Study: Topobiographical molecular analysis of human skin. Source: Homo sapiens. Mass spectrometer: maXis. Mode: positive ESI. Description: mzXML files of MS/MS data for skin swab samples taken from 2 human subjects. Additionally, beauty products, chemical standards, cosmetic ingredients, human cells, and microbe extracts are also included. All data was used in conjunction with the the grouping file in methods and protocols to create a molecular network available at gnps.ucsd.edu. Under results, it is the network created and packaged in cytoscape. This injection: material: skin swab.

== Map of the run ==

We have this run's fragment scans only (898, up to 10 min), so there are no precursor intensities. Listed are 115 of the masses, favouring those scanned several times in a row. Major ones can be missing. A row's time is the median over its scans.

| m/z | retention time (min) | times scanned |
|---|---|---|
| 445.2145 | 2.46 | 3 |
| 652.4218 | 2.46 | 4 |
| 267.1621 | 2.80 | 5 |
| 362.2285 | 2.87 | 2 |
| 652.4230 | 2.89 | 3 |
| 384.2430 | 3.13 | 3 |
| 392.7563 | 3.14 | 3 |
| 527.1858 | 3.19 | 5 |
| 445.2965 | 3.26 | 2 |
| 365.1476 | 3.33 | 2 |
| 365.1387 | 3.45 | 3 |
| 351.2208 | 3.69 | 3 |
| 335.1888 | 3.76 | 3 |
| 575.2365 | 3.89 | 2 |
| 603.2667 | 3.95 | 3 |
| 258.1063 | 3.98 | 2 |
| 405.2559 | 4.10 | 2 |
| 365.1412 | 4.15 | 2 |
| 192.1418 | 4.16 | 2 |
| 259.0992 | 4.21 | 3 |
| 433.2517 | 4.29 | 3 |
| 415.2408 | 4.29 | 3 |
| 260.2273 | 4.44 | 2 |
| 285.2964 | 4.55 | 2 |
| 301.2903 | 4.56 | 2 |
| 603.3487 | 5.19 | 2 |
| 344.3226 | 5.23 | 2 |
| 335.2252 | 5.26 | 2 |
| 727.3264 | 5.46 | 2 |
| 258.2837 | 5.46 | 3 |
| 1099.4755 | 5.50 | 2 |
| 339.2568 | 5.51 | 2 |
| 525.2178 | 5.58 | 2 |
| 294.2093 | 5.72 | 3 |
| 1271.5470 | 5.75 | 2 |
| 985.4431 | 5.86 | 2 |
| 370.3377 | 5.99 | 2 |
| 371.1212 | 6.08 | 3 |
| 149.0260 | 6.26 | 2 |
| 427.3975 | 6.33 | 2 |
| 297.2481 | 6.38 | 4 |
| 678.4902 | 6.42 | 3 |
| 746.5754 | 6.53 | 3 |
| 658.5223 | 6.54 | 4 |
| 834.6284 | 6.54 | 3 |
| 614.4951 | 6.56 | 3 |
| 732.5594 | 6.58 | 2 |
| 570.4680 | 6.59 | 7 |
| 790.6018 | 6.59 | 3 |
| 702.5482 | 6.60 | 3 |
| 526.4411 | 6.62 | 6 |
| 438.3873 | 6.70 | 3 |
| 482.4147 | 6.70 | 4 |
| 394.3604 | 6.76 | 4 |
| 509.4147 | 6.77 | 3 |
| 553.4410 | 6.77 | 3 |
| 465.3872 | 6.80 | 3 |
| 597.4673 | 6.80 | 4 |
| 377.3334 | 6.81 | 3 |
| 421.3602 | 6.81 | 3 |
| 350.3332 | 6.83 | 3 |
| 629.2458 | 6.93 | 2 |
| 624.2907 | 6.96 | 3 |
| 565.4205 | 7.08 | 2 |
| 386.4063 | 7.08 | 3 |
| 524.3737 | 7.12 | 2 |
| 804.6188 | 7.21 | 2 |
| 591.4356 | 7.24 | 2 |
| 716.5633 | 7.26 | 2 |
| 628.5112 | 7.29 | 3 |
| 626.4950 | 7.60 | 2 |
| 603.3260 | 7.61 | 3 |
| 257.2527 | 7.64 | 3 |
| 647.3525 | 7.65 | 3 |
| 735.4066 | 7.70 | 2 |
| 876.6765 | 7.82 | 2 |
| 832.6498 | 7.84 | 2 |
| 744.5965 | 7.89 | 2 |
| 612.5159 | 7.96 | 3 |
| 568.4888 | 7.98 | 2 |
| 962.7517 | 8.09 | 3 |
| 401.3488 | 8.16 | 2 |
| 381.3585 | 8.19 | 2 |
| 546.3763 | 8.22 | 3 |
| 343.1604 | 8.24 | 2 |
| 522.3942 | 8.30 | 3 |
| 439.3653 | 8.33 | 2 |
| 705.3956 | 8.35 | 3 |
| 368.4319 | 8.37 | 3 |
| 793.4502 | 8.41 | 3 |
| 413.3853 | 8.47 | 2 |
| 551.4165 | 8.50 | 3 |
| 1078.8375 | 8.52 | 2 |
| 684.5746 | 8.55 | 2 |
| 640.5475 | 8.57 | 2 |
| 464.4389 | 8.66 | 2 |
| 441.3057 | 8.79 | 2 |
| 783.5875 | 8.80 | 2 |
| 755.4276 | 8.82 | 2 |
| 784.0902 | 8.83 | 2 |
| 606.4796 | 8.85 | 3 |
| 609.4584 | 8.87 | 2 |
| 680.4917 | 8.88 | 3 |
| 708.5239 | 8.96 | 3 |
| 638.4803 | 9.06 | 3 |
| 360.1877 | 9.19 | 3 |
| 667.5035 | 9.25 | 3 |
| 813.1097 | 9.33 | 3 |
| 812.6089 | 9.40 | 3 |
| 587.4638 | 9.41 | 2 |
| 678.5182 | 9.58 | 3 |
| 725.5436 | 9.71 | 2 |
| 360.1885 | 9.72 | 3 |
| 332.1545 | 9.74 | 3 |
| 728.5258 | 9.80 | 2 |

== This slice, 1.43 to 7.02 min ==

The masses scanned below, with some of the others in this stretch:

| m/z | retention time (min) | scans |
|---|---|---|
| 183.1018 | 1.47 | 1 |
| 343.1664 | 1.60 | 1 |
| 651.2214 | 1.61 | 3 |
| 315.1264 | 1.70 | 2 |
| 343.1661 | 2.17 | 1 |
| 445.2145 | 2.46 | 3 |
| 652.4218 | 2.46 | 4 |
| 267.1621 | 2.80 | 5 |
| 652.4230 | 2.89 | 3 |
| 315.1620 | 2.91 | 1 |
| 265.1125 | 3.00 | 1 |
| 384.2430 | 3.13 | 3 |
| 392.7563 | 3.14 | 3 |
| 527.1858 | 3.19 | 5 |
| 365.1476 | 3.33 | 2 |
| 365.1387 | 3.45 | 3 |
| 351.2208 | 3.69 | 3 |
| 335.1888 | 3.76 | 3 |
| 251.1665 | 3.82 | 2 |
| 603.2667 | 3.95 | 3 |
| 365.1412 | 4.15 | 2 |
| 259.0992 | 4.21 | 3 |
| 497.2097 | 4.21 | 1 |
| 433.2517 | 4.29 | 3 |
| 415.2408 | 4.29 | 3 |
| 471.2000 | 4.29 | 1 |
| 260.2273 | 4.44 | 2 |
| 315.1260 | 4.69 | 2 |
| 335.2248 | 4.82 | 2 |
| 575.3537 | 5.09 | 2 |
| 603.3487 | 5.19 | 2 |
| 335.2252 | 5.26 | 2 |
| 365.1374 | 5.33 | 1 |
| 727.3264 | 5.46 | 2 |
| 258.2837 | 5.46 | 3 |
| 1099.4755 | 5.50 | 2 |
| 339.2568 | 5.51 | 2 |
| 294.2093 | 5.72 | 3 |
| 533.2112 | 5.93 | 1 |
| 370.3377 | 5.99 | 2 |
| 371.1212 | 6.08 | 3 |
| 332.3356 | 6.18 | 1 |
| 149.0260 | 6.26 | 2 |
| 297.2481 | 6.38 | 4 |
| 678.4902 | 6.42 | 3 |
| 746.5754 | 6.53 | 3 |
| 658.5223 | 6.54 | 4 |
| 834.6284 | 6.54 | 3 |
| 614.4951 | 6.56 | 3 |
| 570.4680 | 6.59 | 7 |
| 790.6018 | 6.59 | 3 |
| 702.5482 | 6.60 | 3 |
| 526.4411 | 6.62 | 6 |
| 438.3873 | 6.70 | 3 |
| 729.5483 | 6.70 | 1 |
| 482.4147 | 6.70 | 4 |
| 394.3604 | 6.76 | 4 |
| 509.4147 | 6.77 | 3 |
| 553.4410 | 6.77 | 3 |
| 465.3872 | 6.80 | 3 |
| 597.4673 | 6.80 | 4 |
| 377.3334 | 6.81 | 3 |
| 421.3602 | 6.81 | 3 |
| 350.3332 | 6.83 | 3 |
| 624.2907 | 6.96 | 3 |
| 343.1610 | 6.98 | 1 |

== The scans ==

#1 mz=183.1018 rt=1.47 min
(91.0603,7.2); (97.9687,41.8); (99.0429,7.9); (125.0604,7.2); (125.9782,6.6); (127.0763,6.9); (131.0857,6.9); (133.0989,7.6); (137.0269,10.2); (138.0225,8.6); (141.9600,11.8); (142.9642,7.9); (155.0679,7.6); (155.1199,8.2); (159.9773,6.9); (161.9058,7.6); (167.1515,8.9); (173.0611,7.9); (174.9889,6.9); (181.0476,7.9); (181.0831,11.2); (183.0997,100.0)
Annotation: Tentative composition C10H15O3+. A better scan would help confirm this.

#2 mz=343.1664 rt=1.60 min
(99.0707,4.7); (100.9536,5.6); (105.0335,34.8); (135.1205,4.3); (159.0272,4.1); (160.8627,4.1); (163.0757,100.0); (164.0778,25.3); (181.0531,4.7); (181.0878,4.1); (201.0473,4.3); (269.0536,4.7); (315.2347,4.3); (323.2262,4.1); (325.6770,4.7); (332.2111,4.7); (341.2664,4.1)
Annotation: Tentative composition C19H23N2O4+. A better scan would help confirm this.
Annotated peaks: m/z 163.0757 C10H11O2+ loss of C9H12N2O2; m/z 105.0335 C7H5O+

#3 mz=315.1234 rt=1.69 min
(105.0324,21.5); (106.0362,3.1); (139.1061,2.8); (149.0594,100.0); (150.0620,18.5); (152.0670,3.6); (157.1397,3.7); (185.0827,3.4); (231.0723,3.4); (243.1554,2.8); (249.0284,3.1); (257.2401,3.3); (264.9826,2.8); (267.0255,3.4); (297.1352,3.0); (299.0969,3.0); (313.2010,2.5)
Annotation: [M+H]+ of C18H18O5, probably Diethylene glycol dibenzoate, O=C(OCCOCCOC(=O)c1ccccc1)c1ccccc1.
Annotated peaks: m/z 149.0594 C9H9O2+ (piece *CCOC(=O)c1ccccc1); m/z 105.0324 C7H5O+ benzoyl
Ranked candidates for C18H18O5 [M+H]+: Diethylene glycol dibenzoate, O=C(OCCOCCOC(=O)c1ccccc1)c1ccccc1, p=0.87; other, p=0.13

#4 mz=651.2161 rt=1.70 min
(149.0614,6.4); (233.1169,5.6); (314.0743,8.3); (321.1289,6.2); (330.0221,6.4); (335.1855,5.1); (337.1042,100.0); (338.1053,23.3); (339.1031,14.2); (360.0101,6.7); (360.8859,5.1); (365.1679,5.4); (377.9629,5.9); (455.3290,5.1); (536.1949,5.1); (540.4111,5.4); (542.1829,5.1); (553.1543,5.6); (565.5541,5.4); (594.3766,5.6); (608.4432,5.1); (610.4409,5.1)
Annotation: Tentative composition C36H36NaO10+. A better scan would help confirm this.
Annotated peaks: m/z 365.1679 C21H26NaO4+; m/z 335.1855 C19H27O5+; m/z 233.1169 C14H17O3+

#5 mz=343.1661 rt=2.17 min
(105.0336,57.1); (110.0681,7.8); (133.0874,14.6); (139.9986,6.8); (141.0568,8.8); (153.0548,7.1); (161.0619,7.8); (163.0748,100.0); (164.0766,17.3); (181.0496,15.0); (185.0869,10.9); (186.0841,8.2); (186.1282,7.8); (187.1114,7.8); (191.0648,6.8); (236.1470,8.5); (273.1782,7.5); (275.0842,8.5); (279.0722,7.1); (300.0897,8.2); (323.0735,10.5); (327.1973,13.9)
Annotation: Tentative composition C19H23N2O4+.
Annotated peaks: m/z 187.1114 C13H15O+ loss of C6H8N2O3; m/z 186.1282 C13H16N+ loss of C6H7NO4; m/z 181.0496 C9H9O4+ loss of C10H14N2; m/z 163.0748 C10H11O2+ loss of C9H12N2O2; m/z 153.0548 C8H9O3+ loss of C11H14N2O; m/z 105.0336 C7H5O+

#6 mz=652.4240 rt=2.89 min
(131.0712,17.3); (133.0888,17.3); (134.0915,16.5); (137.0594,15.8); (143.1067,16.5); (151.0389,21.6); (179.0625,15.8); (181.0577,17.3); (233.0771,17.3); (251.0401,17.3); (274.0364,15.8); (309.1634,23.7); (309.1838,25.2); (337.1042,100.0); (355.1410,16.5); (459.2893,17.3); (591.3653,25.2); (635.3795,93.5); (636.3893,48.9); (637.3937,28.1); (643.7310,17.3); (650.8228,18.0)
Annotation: Tentative composition C32H62NO12+. The call may need more than this one scan.

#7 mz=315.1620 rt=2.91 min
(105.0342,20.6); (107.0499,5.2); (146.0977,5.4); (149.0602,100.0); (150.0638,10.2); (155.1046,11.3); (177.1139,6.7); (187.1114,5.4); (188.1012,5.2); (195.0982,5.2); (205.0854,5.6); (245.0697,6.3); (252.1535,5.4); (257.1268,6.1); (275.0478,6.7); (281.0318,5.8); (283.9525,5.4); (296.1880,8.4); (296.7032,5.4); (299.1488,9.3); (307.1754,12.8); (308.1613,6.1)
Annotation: Tentative composition C19H23O4+.
Annotated peaks: m/z 205.0854 C12H13O3+ loss of C7H10O; m/z 195.0982 C11H15O3+ loss of C8H8O; m/z 187.1114 C13H15O+ loss of C6H8O3; m/z 155.1046 C9H15O2+ loss of C10H8O2; m/z 149.0602 C9H9O2+ loss of C10H14O2; m/z 107.0499 C7H7O+; m/z 105.0342 C7H5O+

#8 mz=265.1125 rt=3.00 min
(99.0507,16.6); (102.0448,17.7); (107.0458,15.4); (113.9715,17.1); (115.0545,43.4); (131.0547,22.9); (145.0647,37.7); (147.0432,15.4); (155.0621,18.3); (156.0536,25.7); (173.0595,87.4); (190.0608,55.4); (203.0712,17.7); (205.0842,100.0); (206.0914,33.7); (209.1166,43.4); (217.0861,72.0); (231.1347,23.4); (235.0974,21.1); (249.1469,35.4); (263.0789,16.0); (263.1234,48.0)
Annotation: Reads as metal adduct ion.

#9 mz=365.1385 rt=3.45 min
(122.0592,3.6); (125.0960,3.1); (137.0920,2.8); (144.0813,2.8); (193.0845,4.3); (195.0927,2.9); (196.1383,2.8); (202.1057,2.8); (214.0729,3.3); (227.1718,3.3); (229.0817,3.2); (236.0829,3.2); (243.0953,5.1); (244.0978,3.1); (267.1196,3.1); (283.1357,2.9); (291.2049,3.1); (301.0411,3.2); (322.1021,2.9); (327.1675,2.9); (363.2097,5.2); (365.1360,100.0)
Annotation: Tentative composition C20H22NaO5+. Another ion of the same compound would help confirm this.

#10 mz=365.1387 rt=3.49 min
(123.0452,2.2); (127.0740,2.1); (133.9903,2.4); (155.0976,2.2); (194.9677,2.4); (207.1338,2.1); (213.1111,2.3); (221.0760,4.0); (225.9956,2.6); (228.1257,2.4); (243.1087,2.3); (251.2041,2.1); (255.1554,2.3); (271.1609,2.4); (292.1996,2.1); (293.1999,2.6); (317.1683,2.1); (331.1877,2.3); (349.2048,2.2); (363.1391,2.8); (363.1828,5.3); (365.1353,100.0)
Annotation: Tentative composition C20H22NaO5+. Another ion of the same compound would help confirm this.

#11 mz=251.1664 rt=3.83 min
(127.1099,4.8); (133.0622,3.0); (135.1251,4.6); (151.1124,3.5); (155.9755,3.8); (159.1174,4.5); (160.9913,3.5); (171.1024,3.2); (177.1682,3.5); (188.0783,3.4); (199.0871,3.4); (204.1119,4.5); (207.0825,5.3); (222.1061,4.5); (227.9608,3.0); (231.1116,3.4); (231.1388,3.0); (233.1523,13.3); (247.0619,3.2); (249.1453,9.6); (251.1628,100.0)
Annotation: Tentative composition C15H23O3+. A better scan would help confirm this.

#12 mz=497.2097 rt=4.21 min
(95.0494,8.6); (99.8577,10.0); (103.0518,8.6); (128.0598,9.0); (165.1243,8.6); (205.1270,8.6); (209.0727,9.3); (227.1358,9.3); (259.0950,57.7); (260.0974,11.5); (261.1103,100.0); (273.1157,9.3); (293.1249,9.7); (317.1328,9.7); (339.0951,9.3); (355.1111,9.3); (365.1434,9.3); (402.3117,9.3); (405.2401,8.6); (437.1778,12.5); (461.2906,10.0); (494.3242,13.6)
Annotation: Tentative composition C26H34NaO8+. A better scan would help confirm this.
Annotated peaks: m/z 355.1111 C18H20NaO6+ loss of C8H14O2; m/z 293.1249 C12H21O8+; m/z 165.1243 C9H18NaO+; m/z 95.0494 C6H7O+

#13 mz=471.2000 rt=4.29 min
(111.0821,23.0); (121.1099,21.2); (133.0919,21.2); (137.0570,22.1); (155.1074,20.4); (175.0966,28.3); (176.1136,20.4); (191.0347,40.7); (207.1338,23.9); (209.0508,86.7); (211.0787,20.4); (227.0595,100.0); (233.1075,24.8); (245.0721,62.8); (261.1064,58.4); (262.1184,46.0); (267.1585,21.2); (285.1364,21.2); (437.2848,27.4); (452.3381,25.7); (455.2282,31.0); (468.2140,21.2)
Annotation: Tentative composition C21H36KO9+. Another ion of the same compound would help confirm this.

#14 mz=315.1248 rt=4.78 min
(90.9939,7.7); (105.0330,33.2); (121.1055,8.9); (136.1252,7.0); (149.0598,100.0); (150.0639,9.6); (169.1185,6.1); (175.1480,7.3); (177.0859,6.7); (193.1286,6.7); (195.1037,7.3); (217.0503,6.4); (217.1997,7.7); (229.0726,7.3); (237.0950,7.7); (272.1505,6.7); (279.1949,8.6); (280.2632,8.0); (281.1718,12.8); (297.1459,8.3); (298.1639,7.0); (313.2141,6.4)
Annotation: [M+H]+ of C18H18O5; best candidate, uncertain: Diethylene glycol dibenzoate, O=C(OCCOCCOC(=O)c1ccccc1)c1ccccc1.
Annotated peaks: m/z 217.0503 C12H9O4+ loss of C6H10O; m/z 149.0598 C9H9O2+ loss of C9H10O3; m/z 105.0330 C7H5O+
Ranked candidates for C18H18O5 [M+H]+: Diethylene glycol dibenzoate, O=C(OCCOCCOC(=O)c1ccccc1)c1ccccc1, p=0.62; other, p=0.38

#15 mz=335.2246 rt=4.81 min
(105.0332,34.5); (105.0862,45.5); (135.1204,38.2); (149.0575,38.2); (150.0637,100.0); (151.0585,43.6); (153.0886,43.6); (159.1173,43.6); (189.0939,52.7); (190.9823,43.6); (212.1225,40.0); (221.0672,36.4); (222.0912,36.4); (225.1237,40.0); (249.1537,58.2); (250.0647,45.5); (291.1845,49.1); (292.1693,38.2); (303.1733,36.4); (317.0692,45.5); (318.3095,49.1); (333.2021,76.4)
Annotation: Tentative composition C20H31O4+. A better scan would help confirm this. Much of the strong signal is not assigned to this ion.

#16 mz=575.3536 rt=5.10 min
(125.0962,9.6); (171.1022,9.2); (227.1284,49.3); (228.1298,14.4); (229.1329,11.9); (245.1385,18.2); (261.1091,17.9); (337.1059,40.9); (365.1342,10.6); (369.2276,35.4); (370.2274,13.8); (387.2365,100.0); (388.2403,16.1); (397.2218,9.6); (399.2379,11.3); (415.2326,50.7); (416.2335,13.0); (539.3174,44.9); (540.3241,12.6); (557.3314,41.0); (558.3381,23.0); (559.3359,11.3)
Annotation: Tentative composition C28H51N2O10+. The call may need more than this one scan.
Annotated peaks: m/z 415.2326 C21H35O8+ loss of C7H16N2O2; m/z 399.2379 C21H35O7+ loss of C7H16N2O3; m/z 397.2218 C21H33O7+ loss of C7H18N2O3; m/z 387.2365 C20H35O7+ loss of C8H16N2O3; m/z 369.2276 C20H33O6+; m/z 245.1385 C12H21O5+; m/z 227.1284 C12H19O4+; m/z 171.1022 C9H15O3+; m/z 125.0962 C8H13O+

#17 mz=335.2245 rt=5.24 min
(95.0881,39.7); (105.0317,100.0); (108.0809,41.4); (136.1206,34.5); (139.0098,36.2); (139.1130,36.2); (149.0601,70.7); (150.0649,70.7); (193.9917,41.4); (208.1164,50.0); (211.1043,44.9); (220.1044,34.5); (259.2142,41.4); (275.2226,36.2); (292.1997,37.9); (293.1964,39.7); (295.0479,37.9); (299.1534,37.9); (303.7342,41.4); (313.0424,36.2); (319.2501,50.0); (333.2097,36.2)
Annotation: Tentative composition C20H31O4+. A better scan would help confirm this.

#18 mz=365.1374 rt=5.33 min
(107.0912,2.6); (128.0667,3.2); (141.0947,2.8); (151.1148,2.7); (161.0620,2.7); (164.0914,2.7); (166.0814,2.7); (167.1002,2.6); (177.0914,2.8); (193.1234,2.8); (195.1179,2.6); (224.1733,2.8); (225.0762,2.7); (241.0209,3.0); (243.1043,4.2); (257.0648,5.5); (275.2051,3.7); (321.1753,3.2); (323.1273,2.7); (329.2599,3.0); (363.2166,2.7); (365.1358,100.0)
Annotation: Tentative composition C20H22NaO5+. Another ion of the same compound would help confirm this.

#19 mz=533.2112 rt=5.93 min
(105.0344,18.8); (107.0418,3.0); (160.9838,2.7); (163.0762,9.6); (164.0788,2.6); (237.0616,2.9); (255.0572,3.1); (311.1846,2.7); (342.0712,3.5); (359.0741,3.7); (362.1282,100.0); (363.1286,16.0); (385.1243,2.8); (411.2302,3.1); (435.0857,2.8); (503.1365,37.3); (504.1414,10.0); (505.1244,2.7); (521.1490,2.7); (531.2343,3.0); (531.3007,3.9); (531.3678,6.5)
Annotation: [M+H]+ of C26H25FN8O4, probably C#CCN(Cc1cc2c(=O)[nH]c(C)nc2cc1C)c1ccc(C(=O)NC(CCc2nn[nH]n2)C(=O)O)c(F)c1. Class: Benzene and substituted derivatives.
Ranked candidates for C26H25FN8O4 [M+H]+: C#CCN(Cc1cc2c(=O)[nH]c(C)nc2cc1C)c1ccc(C(=O)NC(CCc2nn[nH]n2)C(=O)O)c(F)c1, p=0.77; other, p=0.23

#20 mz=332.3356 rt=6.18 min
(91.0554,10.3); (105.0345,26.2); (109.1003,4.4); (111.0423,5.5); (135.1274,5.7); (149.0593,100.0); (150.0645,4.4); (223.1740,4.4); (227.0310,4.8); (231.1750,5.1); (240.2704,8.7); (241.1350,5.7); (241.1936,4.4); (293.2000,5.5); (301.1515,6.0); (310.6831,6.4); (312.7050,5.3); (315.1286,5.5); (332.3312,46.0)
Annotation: Tentative composition C23H42N+. Much of the strong signal is not assigned to this ion.

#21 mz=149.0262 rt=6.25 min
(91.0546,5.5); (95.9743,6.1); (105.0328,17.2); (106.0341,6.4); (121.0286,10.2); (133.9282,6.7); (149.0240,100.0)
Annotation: Tentative composition C5H9O3S+.

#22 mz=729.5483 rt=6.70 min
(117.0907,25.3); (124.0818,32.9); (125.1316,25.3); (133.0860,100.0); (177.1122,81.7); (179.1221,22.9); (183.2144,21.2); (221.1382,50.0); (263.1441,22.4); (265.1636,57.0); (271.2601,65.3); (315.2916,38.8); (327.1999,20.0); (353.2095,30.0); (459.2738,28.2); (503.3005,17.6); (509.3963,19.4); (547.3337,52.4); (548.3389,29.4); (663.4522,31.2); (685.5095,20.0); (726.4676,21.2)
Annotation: Tentative composition C36H77N2O12+. Another ion of the same compound would help confirm this.
Annotated peaks: m/z 509.3963 C27H57O8+; m/z 503.3005 C22H47O12+; m/z 459.2738 C20H43O11+; m/z 353.2095 C23H29O3+; m/z 327.1999 C14H31O8+; m/z 271.2601 C17H35O2+; m/z 265.1636 C12H25O6+; m/z 263.1441 C19H19O+; m/z 221.1382 C10H21O5+; m/z 177.1122 C8H17O4+; m/z 133.0860 C6H13O3+; m/z 125.1316 C9H17+; m/z 117.0907 C6H13O2+

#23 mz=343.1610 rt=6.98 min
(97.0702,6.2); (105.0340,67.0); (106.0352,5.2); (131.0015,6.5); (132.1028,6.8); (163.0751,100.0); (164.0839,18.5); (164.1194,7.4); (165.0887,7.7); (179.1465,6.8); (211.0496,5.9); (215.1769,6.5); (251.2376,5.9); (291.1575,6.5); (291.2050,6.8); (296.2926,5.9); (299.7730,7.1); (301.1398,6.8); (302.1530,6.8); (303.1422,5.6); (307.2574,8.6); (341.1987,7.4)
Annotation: Tentative composition C19H23N2O4+. A better scan would help confirm this.
Annotated peaks: m/z 301.1398 C18H21O4+ loss of CH2N2; m/z 215.1769 C16H23+ loss of C3N2O4; m/z 211.0496 C12H7N2O2+ loss of C7H16O2; m/z 163.0751 C10H11O2+ loss of C9H12N2O2; m/z 132.1028 C6H14NO2+; m/z 105.0340 C7H5O+

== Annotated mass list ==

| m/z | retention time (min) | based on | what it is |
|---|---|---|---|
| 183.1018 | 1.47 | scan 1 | tentatively C10H15O3+ |
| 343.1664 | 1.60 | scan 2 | tentatively C19H23N2O4+ |
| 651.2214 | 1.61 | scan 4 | tentatively C36H36NaO10+ |
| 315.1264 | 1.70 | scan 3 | likely Diethylene glycol dibenzoate, C18H18O5 [M+H]+, usually a lab contaminant |
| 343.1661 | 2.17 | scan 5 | tentatively C19H23N2O4+ |
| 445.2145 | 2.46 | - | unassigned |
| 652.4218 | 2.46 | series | probably an ethoxylated polymer, in a series with steps of C2H4O |
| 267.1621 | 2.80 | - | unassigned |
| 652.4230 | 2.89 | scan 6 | tentatively C32H62NO12+, in a PEG-type series, so probably a contaminant |
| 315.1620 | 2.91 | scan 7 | tentatively C19H23O4+ |
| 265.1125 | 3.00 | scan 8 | probably a metal adduct ion |
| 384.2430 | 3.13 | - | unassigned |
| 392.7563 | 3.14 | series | probably an ethoxylated polymer, in a series with steps of C2H4O |
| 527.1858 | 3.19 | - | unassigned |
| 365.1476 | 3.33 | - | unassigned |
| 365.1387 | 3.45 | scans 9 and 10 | tentatively C20H22NaO5+ |
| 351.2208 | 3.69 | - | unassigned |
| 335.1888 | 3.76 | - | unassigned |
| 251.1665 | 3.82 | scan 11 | tentatively C15H23O3+ |
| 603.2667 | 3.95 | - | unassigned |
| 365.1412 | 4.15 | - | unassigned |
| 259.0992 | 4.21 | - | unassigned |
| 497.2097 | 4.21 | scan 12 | tentatively C26H34NaO8+ |
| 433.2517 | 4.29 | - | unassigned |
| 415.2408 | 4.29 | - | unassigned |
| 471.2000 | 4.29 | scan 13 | tentatively C21H36KO9+ |
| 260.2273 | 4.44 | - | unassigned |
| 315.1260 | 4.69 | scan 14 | tentatively Diethylene glycol dibenzoate, C18H18O5 [M+H]+, usually a lab contaminant |
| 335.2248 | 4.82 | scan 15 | tentatively C20H31O4+ (the spectrum may be mixed) |
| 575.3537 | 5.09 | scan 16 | tentatively C28H51N2O10+ |
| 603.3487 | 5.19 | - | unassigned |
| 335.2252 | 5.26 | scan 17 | tentatively C20H31O4+ |
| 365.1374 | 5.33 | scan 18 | tentatively C20H22NaO5+ |
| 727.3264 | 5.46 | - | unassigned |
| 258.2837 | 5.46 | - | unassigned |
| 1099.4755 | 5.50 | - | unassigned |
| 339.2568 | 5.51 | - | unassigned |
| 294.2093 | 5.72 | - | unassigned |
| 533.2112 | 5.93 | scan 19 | likely C#CCN(Cc1cc2c(=O)[nH]c(C)nc2cc1C)c1ccc(C(=O)NC(CCc2nn[nH]n2)C(=O)O)c(F)c1, C26H25FN8O4 [M+H]+ |
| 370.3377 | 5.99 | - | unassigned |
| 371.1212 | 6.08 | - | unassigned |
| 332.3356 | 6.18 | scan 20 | tentatively C23H42N+ (the spectrum may be mixed) |
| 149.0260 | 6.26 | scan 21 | tentatively C5H9O3S+ |
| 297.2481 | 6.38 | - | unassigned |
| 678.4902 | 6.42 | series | probably an ethoxylated polymer, in a series with steps of C2H4O |
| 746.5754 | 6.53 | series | probably an ethoxylated polymer, in a series with steps of C2H4O |
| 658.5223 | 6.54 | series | probably an ethoxylated polymer, in a series with steps of C2H4O |
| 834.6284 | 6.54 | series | probably an ethoxylated polymer, in a series with steps of C2H4O |
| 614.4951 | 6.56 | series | probably an ethoxylated polymer, in a series with steps of C2H4O |
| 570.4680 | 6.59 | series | probably an ethoxylated polymer, in a series with steps of C2H4O |
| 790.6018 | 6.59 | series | probably an ethoxylated polymer, in a series with steps of C2H4O |
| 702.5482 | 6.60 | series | probably an ethoxylated polymer, in a series with steps of C2H4O |
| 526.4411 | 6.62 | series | probably an ethoxylated polymer, in a series with steps of C2H4O |
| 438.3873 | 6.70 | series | probably an ethoxylated polymer, in a series with steps of C2H4O |
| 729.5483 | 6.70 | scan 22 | tentatively C36H77N2O12+ |
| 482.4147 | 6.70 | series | probably an ethoxylated polymer, in a series with steps of C2H4O |
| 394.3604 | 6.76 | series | probably an ethoxylated polymer, in a series with steps of C2H4O |
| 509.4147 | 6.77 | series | probably an ethoxylated polymer, in a series with steps of C2H4O |
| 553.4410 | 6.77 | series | probably an ethoxylated polymer, in a series with steps of C2H4O |
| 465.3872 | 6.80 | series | probably an ethoxylated polymer, in a series with steps of C2H4O |
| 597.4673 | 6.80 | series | probably an ethoxylated polymer, in a series with steps of C2H4O |
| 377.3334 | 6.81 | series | probably an ethoxylated polymer, in a series with steps of C2H4O |
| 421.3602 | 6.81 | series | probably an ethoxylated polymer, in a series with steps of C2H4O |
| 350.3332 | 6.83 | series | probably an ethoxylated polymer, in a series with steps of C2H4O |
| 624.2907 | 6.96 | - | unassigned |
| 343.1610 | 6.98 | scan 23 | tentatively C19H23N2O4+ |